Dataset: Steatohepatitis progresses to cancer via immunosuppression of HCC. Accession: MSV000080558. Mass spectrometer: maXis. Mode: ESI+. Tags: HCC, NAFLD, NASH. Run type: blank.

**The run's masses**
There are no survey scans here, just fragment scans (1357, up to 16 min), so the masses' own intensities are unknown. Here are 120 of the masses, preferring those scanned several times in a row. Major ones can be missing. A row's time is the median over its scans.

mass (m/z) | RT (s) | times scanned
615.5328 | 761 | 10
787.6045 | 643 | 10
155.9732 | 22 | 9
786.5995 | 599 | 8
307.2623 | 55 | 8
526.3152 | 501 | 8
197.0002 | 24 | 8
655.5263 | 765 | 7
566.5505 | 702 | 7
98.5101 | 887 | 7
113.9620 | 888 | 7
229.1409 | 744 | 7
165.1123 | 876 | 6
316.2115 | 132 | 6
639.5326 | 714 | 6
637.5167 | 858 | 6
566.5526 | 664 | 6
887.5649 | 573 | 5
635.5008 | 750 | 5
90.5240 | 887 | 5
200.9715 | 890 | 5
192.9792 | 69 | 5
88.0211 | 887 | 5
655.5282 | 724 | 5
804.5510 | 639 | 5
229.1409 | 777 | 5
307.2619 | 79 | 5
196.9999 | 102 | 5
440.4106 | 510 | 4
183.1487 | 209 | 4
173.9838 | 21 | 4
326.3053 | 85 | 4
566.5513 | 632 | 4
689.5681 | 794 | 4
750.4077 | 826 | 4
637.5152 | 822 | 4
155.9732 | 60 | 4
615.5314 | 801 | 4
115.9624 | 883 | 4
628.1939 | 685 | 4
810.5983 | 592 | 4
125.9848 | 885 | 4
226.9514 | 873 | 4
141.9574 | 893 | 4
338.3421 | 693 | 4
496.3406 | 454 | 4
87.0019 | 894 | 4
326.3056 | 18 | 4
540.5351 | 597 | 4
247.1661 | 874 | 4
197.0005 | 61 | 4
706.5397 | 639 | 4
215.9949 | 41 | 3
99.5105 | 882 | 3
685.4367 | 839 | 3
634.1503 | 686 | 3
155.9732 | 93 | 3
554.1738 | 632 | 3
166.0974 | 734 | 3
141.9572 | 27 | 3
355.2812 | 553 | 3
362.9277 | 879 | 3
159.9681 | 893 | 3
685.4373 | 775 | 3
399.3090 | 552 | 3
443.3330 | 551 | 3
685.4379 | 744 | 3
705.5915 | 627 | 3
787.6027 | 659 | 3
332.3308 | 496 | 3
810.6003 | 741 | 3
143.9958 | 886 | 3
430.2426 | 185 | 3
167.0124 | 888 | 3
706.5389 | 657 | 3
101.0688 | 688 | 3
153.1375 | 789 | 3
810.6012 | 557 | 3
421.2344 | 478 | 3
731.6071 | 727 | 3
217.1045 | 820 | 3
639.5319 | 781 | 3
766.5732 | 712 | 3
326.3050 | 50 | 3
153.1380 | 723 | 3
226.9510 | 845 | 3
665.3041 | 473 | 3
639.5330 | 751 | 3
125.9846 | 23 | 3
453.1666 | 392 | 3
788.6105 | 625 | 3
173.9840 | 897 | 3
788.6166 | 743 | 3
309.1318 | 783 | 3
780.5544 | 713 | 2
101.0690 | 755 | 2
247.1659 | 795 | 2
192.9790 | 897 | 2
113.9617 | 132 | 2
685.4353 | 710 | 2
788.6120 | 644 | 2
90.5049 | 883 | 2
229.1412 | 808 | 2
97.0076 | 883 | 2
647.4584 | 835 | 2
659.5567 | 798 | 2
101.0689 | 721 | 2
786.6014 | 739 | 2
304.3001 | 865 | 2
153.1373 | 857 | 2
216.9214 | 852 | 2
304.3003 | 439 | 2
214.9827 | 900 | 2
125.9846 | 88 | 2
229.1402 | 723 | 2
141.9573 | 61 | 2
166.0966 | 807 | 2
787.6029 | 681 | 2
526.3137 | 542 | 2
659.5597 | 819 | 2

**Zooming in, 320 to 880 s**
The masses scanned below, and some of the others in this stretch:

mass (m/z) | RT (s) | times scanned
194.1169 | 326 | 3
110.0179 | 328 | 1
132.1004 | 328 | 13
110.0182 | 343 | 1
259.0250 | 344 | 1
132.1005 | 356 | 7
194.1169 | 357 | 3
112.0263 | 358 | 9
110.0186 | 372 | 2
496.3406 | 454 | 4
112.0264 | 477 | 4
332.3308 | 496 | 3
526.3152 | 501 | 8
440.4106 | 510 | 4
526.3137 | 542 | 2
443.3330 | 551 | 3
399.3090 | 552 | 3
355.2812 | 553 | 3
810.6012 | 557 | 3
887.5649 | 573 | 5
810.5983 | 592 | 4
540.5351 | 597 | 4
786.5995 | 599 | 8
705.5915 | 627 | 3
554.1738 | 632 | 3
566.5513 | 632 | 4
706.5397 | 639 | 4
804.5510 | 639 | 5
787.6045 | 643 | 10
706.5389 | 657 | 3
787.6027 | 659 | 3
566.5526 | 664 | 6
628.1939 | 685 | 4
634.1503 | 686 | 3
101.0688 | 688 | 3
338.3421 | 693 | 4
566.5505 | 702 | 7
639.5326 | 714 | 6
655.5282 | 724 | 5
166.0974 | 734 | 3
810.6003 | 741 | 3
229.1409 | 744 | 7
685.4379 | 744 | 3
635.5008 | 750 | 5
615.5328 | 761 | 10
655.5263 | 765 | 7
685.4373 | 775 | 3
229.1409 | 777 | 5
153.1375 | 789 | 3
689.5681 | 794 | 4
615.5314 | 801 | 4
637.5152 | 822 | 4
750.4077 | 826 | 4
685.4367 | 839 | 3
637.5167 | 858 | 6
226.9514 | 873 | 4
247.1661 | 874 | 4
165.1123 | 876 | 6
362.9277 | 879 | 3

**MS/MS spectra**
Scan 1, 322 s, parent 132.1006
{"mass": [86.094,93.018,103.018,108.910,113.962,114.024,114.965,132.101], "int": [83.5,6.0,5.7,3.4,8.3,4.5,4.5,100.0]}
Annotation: The ion is C6H14NO2+. This scan alone may not settle the call.

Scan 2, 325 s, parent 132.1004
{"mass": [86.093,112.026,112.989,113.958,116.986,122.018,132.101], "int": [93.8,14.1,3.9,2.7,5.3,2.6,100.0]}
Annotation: Tentative composition C6H14NO2+. This scan alone may not settle the call.

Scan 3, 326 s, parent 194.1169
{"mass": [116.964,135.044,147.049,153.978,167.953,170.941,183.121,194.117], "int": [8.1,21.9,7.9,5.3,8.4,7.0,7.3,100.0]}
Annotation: The ion is C11H16NO2+. This scan alone may not settle the call.

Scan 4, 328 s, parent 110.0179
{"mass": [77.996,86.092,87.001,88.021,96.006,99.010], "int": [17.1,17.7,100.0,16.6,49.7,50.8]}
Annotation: Probably not a sample metabolite as such: magnesium adduct ion, MgC2H7O2Na+.

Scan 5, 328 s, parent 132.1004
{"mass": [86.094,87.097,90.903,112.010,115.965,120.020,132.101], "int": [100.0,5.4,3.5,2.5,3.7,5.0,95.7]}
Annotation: The ion is C6H14NO2+. This scan alone may not settle the call.

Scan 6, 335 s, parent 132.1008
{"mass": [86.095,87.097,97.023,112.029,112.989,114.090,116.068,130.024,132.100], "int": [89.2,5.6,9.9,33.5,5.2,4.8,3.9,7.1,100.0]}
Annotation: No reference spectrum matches. No formula scored well. Neutral losses: CH2O2 to 86.095. Small ions: 86.095 C5H12N+. Commonly read as 86.095 (leucine or isoleucine immonium), though other structures fit.

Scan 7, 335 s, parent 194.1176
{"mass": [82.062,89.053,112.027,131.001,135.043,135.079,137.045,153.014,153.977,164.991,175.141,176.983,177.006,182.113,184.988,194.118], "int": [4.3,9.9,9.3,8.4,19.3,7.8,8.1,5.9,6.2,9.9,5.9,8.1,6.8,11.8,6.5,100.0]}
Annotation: Tentative composition C11H16NO2+. This scan alone may not settle the call.

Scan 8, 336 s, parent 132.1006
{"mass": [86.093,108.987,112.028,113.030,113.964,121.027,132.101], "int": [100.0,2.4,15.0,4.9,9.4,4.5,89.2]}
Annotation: The ion is C6H14NO2+. This scan alone may not settle the call.

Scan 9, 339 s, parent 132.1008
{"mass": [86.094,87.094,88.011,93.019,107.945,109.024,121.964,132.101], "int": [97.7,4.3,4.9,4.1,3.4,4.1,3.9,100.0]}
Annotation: The ion is C6H14NO2+. This scan alone may not settle the call.

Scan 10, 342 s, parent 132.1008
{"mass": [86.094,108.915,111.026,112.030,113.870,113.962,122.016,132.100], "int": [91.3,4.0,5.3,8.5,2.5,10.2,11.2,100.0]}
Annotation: The ion is C6H14NO2+. This scan alone may not settle the call.

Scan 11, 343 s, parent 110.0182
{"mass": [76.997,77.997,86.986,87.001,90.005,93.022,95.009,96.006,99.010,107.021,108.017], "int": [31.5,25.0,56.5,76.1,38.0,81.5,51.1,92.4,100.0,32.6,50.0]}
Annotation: Reads as inorganic or metal-containing ion. This scan alone may not settle the call.

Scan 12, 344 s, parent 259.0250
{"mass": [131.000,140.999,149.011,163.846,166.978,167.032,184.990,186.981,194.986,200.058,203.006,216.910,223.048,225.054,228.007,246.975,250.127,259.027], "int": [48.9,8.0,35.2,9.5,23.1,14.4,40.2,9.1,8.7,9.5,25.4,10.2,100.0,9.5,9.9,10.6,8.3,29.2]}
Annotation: Probably not a sample metabolite as such: iron adduct ion, FeC9H15O5+.

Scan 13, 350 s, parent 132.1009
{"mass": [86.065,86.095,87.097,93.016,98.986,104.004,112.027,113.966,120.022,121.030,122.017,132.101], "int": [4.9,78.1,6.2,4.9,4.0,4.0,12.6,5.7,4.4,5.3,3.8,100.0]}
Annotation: C6H14NO2+; most likely C6H13NO2 as [M+H]+. No structure assigned.
Assigned peaks: 86.095 C5H12N+ loss of CH2O2; 132.101 C6H14NO2+ (precursor)
Ranked candidates for C6H13NO2 [M+H]+: Leucine, CC(C)CC(N)C(=O)O: 0.26; not listed: 0.74

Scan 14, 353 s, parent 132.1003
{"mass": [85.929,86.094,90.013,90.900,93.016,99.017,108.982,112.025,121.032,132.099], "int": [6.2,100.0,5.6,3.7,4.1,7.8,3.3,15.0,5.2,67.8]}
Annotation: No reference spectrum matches. No formula scored well. Neutral losses: CH2O2 to 86.094.

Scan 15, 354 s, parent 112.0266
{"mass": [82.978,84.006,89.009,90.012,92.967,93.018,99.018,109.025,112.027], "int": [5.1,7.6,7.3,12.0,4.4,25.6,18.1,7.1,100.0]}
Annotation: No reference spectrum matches. No formula scored well. Small ions: 99.018 C3H3N2O2+, 84.006 C3H2NO2+.

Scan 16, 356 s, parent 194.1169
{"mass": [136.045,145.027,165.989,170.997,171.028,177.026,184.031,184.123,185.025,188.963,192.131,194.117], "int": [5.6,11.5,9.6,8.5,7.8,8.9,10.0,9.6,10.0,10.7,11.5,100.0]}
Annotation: Tentative composition C11H16NO2+. This scan alone may not settle the call.

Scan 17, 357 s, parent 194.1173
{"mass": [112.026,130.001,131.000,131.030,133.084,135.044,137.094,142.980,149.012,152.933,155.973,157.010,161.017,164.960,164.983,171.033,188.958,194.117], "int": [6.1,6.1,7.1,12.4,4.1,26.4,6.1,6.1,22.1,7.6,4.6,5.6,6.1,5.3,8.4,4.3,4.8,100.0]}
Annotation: Tentative composition C11H16NO2+.

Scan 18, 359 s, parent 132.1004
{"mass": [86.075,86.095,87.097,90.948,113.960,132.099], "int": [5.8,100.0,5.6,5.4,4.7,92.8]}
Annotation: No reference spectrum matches. No formula scored well. Neutral losses: CH2O2 to 86.095. Small ions: 86.095 C5H12N+. Commonly read as 86.095 (leucine or isoleucine immonium), though other structures fit.

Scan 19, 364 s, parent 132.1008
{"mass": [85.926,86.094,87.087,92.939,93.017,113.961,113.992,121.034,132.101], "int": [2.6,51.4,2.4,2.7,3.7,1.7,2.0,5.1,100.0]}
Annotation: The ion is C6H14NO2+. This scan alone may not settle the call.

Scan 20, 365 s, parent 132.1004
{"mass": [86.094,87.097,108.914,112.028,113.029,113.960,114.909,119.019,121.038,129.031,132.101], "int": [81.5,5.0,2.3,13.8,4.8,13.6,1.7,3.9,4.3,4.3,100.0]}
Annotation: The ion is C6H14NO2+. This scan alone may not settle the call.

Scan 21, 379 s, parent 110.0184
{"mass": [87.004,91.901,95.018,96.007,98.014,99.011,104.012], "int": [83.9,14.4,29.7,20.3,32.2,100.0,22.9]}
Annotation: Reads as inorganic or metal-containing ion. This scan alone may not settle the call.

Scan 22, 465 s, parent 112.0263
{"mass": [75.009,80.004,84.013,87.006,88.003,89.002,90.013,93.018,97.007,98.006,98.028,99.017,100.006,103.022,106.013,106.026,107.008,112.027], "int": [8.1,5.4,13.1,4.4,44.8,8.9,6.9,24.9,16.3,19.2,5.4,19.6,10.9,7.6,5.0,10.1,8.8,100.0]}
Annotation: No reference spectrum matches. No formula scored well.

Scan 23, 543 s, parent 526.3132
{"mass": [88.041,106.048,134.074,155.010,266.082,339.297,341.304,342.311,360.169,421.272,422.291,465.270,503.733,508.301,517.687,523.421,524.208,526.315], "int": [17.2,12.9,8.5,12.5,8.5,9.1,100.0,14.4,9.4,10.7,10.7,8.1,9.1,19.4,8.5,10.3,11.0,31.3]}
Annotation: Probably LPS 18:0, C24H48NO9P, as [M+H]+.
Assigned peaks: 88.041 C3H6NO2+; 155.010 C3H8O5P+; 341.304 C21H41O3+; 421.272 C21H42O6P+; 422.291 C24H40NO5+; 508.301 C24H47NO8P+ loss of H2O; 526.315 C24H49NO9P+ (precursor)

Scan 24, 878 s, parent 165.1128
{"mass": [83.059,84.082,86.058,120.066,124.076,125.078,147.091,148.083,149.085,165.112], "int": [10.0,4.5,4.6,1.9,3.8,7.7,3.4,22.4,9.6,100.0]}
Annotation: The ion is C8H13N4+. This scan alone may not settle the call.

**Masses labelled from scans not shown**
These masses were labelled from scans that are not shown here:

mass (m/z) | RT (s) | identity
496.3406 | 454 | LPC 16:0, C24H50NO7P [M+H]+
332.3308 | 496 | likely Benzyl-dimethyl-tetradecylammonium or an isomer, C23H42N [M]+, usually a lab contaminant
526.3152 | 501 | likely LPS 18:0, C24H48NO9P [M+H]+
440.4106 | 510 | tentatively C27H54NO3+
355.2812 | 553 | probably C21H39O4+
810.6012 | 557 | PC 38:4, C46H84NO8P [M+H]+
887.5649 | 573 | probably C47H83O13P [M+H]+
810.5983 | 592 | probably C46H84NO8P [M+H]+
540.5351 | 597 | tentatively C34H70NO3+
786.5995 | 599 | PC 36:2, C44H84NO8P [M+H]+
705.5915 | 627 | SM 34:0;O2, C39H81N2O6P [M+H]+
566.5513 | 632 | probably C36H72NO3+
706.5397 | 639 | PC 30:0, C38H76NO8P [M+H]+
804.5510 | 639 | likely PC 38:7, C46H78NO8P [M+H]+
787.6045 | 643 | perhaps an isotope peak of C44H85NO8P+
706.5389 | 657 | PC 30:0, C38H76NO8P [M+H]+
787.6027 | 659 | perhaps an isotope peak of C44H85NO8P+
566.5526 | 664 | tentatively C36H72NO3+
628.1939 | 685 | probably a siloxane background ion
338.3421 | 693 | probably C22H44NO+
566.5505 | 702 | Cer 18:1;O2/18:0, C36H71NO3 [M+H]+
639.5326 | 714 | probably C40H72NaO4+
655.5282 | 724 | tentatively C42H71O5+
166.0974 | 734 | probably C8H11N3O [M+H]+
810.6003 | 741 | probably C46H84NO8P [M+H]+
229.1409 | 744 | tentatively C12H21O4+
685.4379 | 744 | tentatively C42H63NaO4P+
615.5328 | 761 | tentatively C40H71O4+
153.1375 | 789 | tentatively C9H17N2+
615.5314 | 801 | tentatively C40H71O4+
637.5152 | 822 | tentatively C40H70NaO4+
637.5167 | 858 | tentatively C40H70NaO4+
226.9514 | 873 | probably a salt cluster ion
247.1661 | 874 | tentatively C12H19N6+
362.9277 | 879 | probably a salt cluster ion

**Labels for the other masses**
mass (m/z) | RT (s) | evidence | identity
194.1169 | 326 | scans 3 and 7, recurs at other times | probably C11H16NO2+ (perhaps background, or a peak's tail)
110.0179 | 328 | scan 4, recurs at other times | probably a magnesium adduct ion (perhaps background, or a peak's tail)
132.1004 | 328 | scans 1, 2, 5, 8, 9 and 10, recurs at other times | probably C6H14NO2+ (perhaps background, or a peak's tail)
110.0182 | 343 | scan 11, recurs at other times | probably an inorganic or metal-containing ion (perhaps background, or a peak's tail)
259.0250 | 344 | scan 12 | probably an iron adduct ion
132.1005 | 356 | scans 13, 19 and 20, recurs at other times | probably C6H13NO2 [M+H]+ (perhaps background, or a peak's tail)
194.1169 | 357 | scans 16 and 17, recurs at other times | tentatively C11H16NO2+ (perhaps background, or a peak's tail)
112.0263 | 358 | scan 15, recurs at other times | unlabelled (perhaps background, or a peak's tail)
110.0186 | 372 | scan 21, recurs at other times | probably an inorganic or metal-containing ion (perhaps background, or a peak's tail)
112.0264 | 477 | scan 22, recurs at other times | unlabelled (perhaps background, or a peak's tail)
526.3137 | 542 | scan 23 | likely LPS 18:0, C24H48NO9P [M+H]+
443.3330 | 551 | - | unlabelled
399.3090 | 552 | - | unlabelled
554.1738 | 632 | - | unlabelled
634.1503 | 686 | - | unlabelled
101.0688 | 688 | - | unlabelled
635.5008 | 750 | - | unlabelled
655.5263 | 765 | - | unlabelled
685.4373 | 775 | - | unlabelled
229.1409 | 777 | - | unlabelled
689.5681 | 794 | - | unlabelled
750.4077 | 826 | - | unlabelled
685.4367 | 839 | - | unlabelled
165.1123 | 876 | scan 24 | probably C8H13N4+